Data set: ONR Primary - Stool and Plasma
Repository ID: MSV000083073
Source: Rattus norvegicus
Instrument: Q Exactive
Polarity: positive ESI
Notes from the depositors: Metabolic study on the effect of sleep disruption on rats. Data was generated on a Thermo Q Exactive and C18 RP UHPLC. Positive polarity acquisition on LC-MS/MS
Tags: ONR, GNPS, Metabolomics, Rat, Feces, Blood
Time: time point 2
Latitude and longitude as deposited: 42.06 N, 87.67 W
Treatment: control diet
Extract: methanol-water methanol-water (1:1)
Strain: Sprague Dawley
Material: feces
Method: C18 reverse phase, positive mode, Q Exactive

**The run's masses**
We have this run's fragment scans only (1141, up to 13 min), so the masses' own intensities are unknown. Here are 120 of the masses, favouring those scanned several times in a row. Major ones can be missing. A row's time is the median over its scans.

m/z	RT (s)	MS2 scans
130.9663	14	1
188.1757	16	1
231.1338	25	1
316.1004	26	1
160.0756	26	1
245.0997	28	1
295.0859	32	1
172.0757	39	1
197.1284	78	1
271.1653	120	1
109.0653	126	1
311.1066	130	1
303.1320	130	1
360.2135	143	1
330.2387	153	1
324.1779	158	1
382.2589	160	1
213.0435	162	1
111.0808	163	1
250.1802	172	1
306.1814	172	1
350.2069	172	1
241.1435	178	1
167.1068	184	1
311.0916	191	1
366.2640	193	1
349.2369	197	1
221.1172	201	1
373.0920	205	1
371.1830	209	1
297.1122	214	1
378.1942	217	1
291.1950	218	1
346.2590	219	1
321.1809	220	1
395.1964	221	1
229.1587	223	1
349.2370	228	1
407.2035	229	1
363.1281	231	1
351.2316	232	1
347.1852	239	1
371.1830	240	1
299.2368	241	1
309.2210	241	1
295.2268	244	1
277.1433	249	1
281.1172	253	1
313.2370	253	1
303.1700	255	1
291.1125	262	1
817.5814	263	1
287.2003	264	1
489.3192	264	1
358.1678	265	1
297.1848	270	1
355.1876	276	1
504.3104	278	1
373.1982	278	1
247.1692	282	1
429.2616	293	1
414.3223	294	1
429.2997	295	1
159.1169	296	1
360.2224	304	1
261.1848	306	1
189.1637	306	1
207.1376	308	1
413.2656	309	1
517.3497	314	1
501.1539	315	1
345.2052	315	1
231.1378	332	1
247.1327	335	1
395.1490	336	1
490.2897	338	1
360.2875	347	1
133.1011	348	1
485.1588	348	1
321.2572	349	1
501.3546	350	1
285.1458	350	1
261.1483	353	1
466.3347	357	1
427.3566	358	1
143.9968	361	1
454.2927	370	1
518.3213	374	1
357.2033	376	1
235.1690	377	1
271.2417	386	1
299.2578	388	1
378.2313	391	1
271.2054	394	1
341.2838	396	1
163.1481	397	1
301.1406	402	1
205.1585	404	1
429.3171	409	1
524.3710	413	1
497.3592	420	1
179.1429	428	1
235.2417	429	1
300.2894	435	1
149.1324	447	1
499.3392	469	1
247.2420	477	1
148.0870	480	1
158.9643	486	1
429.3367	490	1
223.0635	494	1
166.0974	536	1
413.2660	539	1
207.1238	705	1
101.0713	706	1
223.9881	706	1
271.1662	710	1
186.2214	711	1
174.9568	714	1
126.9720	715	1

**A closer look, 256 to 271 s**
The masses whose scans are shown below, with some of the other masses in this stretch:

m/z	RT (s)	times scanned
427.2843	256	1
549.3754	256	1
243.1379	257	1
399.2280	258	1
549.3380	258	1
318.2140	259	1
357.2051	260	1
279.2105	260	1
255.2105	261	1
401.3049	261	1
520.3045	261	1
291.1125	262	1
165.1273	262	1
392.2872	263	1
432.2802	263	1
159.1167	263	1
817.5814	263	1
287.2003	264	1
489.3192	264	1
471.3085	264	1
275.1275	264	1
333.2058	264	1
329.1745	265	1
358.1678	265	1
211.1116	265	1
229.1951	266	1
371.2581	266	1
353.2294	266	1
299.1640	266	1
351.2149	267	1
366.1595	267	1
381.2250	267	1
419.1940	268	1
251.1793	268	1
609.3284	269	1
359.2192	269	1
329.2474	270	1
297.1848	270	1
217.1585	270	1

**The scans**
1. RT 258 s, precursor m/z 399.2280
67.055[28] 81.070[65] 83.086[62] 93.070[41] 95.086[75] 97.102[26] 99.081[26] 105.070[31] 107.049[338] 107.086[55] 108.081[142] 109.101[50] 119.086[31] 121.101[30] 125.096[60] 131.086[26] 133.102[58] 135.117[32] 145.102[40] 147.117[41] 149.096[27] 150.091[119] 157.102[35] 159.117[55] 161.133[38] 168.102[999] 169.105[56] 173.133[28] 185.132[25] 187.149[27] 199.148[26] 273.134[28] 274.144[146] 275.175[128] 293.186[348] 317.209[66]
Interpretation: Likely formula C23H30N2O4 ([M+H]+, ion C23H31N2O4+).
Peak formulas, by exact mass:
- 81.070 = C6H9+
- 83.086 = C6H11+
- 93.070 = C7H9+
- 95.086 = C7H11+
- 107.049 = C7H7O+
- 107.086 = C8H11+
- 108.081 = C7H10N+
- 109.101 = C8H13+
- 125.096 = C8H13O+
- 133.102 = C10H13+
- 147.117 = C11H15+
- 150.091 = C9H12NO+
- 159.117 = C12H15+
- 168.102 = C9H14NO2+
- 274.144 = C16H20NO3+ loss of C7H11NO
- 275.175 = C16H23N2O2+ loss of C7H8O2
- 293.186 = C16H25N2O3+ loss of C7H6O

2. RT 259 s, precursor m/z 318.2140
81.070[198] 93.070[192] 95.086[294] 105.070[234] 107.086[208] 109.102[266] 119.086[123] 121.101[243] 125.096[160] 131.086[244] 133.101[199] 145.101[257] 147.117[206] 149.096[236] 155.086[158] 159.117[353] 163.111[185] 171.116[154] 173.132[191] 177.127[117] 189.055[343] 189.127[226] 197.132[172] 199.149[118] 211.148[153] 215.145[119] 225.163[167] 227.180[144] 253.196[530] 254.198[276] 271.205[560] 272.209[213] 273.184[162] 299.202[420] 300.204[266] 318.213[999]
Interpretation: Best ion formula, uncertain: C20H29O3+. What was isolated is the M+1 isotope of that ion.

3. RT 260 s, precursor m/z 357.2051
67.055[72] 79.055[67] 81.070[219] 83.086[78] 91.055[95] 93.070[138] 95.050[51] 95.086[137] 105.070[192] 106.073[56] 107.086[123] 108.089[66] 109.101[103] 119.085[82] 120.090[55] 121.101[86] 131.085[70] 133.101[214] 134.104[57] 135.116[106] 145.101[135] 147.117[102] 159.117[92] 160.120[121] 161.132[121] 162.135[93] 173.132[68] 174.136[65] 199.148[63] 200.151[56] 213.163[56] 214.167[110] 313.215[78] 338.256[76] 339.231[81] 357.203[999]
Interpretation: Fragments with one fitting formula: 159.117 C12H15+, 147.117 C11H15+, 133.101 C10H13+, 131.085 C10H11+, 121.101 C9H13+, 119.085 C9H11+, 109.101 C8H13+, 107.086 C8H11+, 105.070 C8H9+, 95.086 C7H11+, 95.050 C6H7O+, 93.070 C7H9+, 91.055 C7H7+, 81.070 C6H9+, 79.055 C6H7+. Commonly read as 91.055 (benzyl or tropylium), though other structures fit. Ranked ion formulas (unconfirmed): C22H29O4+, score 0.22. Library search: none.

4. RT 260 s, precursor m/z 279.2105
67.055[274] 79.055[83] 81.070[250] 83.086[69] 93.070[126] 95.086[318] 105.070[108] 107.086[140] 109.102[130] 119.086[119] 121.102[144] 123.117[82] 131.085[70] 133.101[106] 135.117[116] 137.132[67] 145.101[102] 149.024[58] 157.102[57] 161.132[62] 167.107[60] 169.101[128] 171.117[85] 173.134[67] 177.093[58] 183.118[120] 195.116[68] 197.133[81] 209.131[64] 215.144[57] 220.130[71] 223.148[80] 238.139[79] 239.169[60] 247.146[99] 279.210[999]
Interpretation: Best ion formula, uncertain: C21H27+.
Peak formulas, by exact mass:
- 67.055 = C5H7+
- 79.055 = C6H7+
- 81.070 = C6H9+ loss of C15H18
- 83.086 = C6H11+ loss of C15H16
- 93.070 = C7H9+ loss of C14H18
- 95.086 = C7H11+ loss of C14H16
- 105.070 = C8H9+ loss of C13H18
- 107.086 = C8H11+ loss of C13H16
- 109.102 = C8H13+ loss of C13H14
- 119.086 = C9H11+ loss of C12H16
- 121.102 = C9H13+ loss of C12H14
- 123.117 = C9H15+ loss of C12H12
- 131.085 = C10H11+ loss of C11H16
- 133.101 = C10H13+ loss of C11H14
- 135.117 = C10H15+ loss of C11H12
- 137.132 = C10H17+ loss of C11H10
- 145.101 = C11H13+ loss of C10H14
- 157.102 = C12H13+ loss of C9H14
- 161.132 = C12H17+ loss of C9H10
- 169.101 = C13H13+ loss of C8H14
- 171.117 = C13H15+ loss of C8H12
- 173.134 = C13H17+ loss of C8H10
- 183.118 = C14H15+ loss of C7H12
- 195.116 = C15H15+ loss of C6H12
- 197.133 = C15H17+ loss of C6H10
- 223.148 = C17H19+ loss of C4H8
- 279.210 = C21H27+ precursor

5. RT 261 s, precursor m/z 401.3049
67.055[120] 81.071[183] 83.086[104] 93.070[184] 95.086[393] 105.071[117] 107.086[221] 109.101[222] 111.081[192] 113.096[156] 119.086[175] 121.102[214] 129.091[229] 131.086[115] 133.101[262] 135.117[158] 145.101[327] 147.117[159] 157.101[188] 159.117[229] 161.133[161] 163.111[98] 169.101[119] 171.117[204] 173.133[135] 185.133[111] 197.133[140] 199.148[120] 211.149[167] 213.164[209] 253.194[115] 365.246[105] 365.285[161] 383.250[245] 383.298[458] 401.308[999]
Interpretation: Ion formula C26H41O3+; adduct and structure open. Class: Steroids and steroid derivatives.
Peak formulas, by exact mass:
- 67.055 = C5H7+
- 81.071 = C6H9+
- 83.086 = C6H11+
- 93.070 = C7H9+
- 95.086 = C7H11+
- 105.071 = C8H9+
- 107.086 = C8H11+
- 109.101 = C8H13+
- 111.081 = C7H11O+
- 113.096 = C7H13O+
- 119.086 = C9H11+
- 121.102 = C9H13+
- 129.091 = C7H13O2+
- 131.086 = C10H11+
- 133.101 = C10H13+
- 135.117 = C10H15+
- 145.101 = C11H13+
- 147.117 = C11H15+
- 157.101 = C12H13+
- 159.117 = C12H15+
- 161.133 = C12H17+
- 163.111 = C11H15O+
- 169.101 = C13H13+
- 171.117 = C13H15+
- 173.133 = C13H17+
- 185.133 = C14H17+
- 197.133 = C15H17+
- 199.148 = C15H19+
- 211.149 = C16H19+ loss of C10H22O3
- 213.164 = C16H21+ loss of C10H20O3
- 365.285 = C26H37O+ loss of 2 H2O
- 401.308 = C26H41O3+ precursor

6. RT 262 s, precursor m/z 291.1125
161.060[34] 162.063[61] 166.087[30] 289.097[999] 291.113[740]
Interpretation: Formula C18H14N2O2 ([M+H]+), rings plus double bonds: 13. No structure assigned.

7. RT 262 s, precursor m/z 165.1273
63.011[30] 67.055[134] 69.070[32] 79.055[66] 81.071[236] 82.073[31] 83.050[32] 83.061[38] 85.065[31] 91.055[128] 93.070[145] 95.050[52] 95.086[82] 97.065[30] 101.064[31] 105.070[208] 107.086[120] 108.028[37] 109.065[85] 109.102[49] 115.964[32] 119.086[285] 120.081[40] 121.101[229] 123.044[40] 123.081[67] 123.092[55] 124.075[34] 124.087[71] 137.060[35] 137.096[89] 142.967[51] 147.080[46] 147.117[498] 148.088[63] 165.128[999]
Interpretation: Likely formula C11H16O ([M+H]+, ion C11H17O+). Class: Organooxygen compounds.
Peak formulas, by exact mass:
- 67.055 = C5H7+ loss of C6H10O
- 69.070 = C5H9+ loss of C6H8O
- 79.055 = C6H7+ loss of C5H10O
- 81.071 = C6H9+ loss of C5H8O
- 83.050 = C5H7O+ loss of C6H10
- 85.065 = C5H9O+ loss of C6H8
- 91.055 = C7H7+ loss of C4H10O
- 93.070 = C7H9+ loss of C4H8O
- 95.050 = C6H7O+ loss of C5H10
- 95.086 = C7H11+ loss of C4H6O
- 97.065 = C6H9O+ loss of C5H8
- 105.070 = C8H9+ loss of C3H8O
- 107.086 = C8H11+ loss of C3H6O
- 109.065 = C7H9O+ loss of C4H8
- 109.102 = C8H13+ loss of C3H4O
- 119.086 = C9H11+ loss of C2H6O
- 121.101 = C9H13+ loss of C2H4O
- 123.081 = C8H11O+ loss of C3H6
- 137.096 = C9H13O+ loss of C2H4
- 147.117 = C11H15+ loss of H2O
- 165.128 = C11H17O+ precursor
Possible structures for C11H16O [M+H]+ (probability):
- bicyclo[5.3.1]undec-7-en-2-one, O=C1CCCCC2=CCCC1C2: 0.10
- none of these: 0.90

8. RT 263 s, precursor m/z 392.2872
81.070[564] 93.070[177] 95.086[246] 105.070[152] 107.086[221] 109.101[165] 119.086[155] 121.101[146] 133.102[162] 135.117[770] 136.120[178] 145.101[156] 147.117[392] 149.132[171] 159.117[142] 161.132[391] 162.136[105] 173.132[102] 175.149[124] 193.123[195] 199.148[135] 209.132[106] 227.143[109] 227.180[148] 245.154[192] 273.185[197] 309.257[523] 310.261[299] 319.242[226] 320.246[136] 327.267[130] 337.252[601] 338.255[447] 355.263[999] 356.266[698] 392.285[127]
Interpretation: [M+H]+ of C24H38O4; probably 12-Ketolithocholic acid, CC(CCC(=O)O)C1CCC2C3CCC4CC(O)CCC4(C)C3CC(=O)C12C or a near isomer. Class: Steroids and steroid derivatives. What was isolated is the M+1 isotope of that ion.

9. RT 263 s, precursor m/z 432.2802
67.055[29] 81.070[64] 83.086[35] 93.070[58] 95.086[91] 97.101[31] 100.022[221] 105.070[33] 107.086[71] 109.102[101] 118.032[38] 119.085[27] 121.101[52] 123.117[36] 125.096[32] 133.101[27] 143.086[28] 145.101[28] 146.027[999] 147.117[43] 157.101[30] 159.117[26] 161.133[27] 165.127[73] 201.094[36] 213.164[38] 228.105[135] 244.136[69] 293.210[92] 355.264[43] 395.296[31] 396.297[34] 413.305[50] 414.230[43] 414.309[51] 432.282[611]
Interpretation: Best ion formula, uncertain: C24H40NaO5+. What was isolated is the M+1 isotope of that ion.

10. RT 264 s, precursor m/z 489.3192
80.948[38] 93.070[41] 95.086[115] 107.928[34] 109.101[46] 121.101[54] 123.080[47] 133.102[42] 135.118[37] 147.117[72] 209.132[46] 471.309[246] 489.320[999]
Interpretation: Likely formula C27H46O6 ([M+Na]+, ion C27H46NaO6+). A better scan would help confirm this.
Peak formulas, by exact mass:
- 93.070 = C7H9+
- 95.086 = C7H11+
- 109.101 = C8H13+
- 121.101 = C9H13+
- 123.080 = C8H11O+
- 133.102 = C10H13+
- 135.118 = C10H15+
- 147.117 = C11H15+
- 471.309 = C27H44NaO5+ loss of H2O
- 489.320 = C27H46NaO6+ precursor

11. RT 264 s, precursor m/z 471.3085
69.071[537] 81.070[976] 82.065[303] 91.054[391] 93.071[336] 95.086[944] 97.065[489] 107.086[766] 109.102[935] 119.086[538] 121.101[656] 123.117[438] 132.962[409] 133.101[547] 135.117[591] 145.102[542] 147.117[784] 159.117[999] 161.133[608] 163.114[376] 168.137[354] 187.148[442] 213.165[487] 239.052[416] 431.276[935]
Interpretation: Best ion formula, uncertain: C27H44NaO5+.
Peak formulas, by exact mass:
- 69.071 = C5H9+
- 81.070 = C6H9+
- 91.054 = C7H7+
- 93.071 = C7H9+
- 95.086 = C7H11+
- 97.065 = C6H9O+
- 107.086 = C8H11+
- 109.102 = C8H13+
- 119.086 = C9H11+
- 121.101 = C9H13+
- 123.117 = C9H15+
- 133.101 = C10H13+
- 135.117 = C10H15+
- 145.102 = C11H13+
- 147.117 = C11H15+
- 159.117 = C12H15+
- 161.133 = C12H17+
- 187.148 = C14H19+
- 213.165 = C16H21+

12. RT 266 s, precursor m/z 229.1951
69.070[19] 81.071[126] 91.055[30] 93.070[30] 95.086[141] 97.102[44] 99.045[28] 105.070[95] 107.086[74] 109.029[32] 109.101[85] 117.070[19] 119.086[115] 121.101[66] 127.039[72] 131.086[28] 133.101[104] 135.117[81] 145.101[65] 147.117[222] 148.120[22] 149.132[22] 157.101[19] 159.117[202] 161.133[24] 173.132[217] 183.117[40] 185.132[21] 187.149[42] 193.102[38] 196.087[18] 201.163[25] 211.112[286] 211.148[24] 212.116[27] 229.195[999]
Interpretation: Ion formula C17H25+; adduct and structure open.
Peak formulas, by exact mass:
- 69.070 = C5H9+ loss of C12H16
- 81.071 = C6H9+ loss of C11H16
- 91.055 = C7H7+ loss of C10H18
- 93.070 = C7H9+ loss of C10H16
- 95.086 = C7H11+ loss of C10H14
- 97.102 = C7H13+ loss of C10H12
- 105.070 = C8H9+ loss of C9H16
- 107.086 = C8H11+ loss of C9H14
- 109.101 = C8H13+ loss of C9H12
- 117.070 = C9H9+ loss of C8H16
- 119.086 = C9H11+ loss of C8H14
- 121.101 = C9H13+ loss of C8H12
- 131.086 = C10H11+ loss of C7H14
- 133.101 = C10H13+ loss of C7H12
- 135.117 = C10H15+ loss of C7H10
- 145.101 = C11H13+ loss of C6H12
- 147.117 = C11H15+ loss of C6H10
- 149.132 = C11H17+ loss of C6H8
- 157.101 = C12H13+ loss of C5H12
- 159.117 = C12H15+ loss of C5H10
- 161.133 = C12H17+ loss of C5H8
- 173.132 = C13H17+ loss of C4H8
- 185.132 = C14H17+ loss of C3H8
- 187.149 = C14H19+ loss of C3H6
- 201.163 = C15H21+ loss of C2H4
- 229.195 = C17H25+ precursor

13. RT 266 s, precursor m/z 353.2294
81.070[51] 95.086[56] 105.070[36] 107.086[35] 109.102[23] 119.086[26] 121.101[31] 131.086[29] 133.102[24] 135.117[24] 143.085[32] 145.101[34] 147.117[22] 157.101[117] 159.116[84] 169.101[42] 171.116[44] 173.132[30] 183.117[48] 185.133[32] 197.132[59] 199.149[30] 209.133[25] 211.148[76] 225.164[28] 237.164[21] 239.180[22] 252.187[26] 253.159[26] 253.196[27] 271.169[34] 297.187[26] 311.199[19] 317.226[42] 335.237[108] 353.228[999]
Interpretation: Fragments with one fitting formula: 169.101 C13H13+, 157.101 C12H13+, 147.117 C11H15+, 145.101 C11H13+, 143.085 C11H11+, 135.117 C10H15+, 133.102 C10H13+, 131.086 C10H11+, 121.101 C9H13+, 119.086 C9H11+, 109.102 C8H13+, 107.086 C8H11+, 105.070 C8H9+, 95.086 C7H11+, 81.070 C6H9+. Formula: undetermined. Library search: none.

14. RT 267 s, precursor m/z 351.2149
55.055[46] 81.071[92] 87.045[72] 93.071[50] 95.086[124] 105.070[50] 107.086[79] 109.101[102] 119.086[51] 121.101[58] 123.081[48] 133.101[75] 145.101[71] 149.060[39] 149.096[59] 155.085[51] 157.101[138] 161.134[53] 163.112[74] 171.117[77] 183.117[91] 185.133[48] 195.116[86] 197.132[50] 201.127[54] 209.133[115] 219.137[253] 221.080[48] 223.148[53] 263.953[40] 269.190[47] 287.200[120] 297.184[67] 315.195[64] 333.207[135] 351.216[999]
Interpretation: Best ion formula, uncertain: C18H32NaO5+. This ion alone may not settle the call.
Peak formulas, by exact mass:
- 55.055 = C4H7+
- 81.071 = C6H9+
- 87.045 = C4H7O2+
- 93.071 = C7H9+
- 95.086 = C7H11+
- 105.070 = C8H9+
- 107.086 = C8H11+
- 109.101 = C8H13+
- 119.086 = C9H11+
- 121.101 = C9H13+
- 123.081 = C8H11O+
- 133.101 = C10H13+
- 145.101 = C11H13+
- 149.060 = C9H9O2+
- 149.096 = C10H13O+
- 155.085 = C12H11+
- 157.101 = C12H13+
- 161.134 = C12H17+
- 163.112 = C11H15O+
- 171.117 = C13H15+
- 183.117 = C14H15+
- 185.133 = C14H17+
- 195.116 = C15H15+
- 197.132 = C15H17+
- 209.133 = C16H17+
- 223.148 = C17H19+
- 351.216 = C18H32NaO5+ precursor

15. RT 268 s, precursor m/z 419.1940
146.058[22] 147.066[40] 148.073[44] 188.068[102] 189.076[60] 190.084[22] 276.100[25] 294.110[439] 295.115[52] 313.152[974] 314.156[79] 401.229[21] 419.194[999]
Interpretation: Best ion formula, uncertain: C23H28N2NaO4+.
Peak formulas, by exact mass:
- 147.066 = C6H11O4+
- 148.073 = C7H11NNaO+
- 188.068 = C9H11NNaO2+
- 294.110 = C16H17NNaO3+ loss of C7H11NO
- 313.152 = C16H22N2NaO3+ loss of C7H6O
- 419.194 = C23H28N2NaO4+ precursor

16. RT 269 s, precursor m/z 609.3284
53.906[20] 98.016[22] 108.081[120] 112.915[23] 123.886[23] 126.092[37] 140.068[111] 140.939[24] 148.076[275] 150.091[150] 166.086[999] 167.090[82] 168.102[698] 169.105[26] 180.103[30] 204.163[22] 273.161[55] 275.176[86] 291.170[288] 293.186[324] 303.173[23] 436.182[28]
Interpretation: Ion formula C33H45N4O7+; adduct and structure open. Class: Tetrapyrroles and derivatives.
Peak formulas, by exact mass:
- 108.081 = C7H10N+
- 148.076 = C9H10NO+
- 150.091 = C9H12NO+
- 166.086 = C9H12NO2+
- 168.102 = C9H14NO2+
- 273.161 = C16H21N2O2+
- 275.176 = C16H23N2O2+
- 291.170 = C16H23N2O3+
- 293.186 = C16H25N2O3+

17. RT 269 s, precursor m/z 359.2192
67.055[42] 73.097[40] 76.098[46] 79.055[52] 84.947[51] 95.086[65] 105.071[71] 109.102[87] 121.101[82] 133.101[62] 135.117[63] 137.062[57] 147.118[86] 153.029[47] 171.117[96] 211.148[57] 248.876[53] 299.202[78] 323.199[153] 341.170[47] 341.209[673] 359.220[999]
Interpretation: Likely formula C20H32O4 ([M+Na]+, ion C20H32NaO4+).
Peak formulas, by exact mass:
- 67.055 = C5H7+
- 79.055 = C6H7+
- 95.086 = C7H11+
- 105.071 = C8H9+
- 109.102 = C8H13+
- 121.101 = C9H13+
- 133.101 = C10H13+
- 135.117 = C10H15+
- 147.118 = C11H15+
- 171.117 = C13H15+
- 299.202 = C20H27O2+
- 341.209 = C20H30NaO3+ loss of H2O
- 359.220 = C20H32NaO4+ precursor
Possible structures for C20H32O4 [M+Na]+ (probability):
- Prostaglandin F2-alpha 1,15-lactone, CCCCCC1C=CC2C(O)CC(O)C2CC=CCCCC(=O)O1: 0.15
- CC(C)=CCCC(=CCCC(C)=CCCC(=CCO)CO)C(=O)O: 0.13
- 11-deoxy Prostaglandin E2, CCCCCC(O)C=CC1CCC(=O)C1CC=CCCCC(=O)O: 0.04
- CC(C=O)=CCCC(C)=CCCC(=CCCC(=CCO)CO)CO: 0.04
- none of these: 0.64

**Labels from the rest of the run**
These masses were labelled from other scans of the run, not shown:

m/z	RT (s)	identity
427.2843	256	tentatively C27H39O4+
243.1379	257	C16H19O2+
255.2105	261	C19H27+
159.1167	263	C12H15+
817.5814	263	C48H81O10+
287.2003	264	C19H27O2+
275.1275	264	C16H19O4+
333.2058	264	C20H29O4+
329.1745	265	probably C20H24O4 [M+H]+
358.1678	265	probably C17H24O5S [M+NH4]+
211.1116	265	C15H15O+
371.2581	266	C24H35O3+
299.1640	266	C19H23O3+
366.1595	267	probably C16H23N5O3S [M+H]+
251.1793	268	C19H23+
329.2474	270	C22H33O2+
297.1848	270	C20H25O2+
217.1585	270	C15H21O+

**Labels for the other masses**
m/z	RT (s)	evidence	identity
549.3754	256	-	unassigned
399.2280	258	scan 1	probably C23H30N2O4 [M+H]+
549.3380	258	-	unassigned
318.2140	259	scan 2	perhaps an isotope peak of C20H29O3+
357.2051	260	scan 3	unassigned
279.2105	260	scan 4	tentatively C21H27+
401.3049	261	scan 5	C26H41O3+
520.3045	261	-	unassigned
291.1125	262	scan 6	probably C18H14N2O2 [M+H]+
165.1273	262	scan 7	probably C11H16O [M+H]+
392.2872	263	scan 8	perhaps an isotope peak of C24H39O4+
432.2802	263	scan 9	perhaps an isotope peak of C24H40NaO5+
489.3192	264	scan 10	probably C27H46O6 [M+Na]+
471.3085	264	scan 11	tentatively C27H44NaO5+
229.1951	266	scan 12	C17H25+
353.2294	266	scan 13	unassigned
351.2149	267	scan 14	tentatively C18H32NaO5+
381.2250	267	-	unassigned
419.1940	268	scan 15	tentatively C23H28N2NaO4+
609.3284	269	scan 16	C33H45N4O7+
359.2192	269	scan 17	probably C20H32O4 [M+Na]+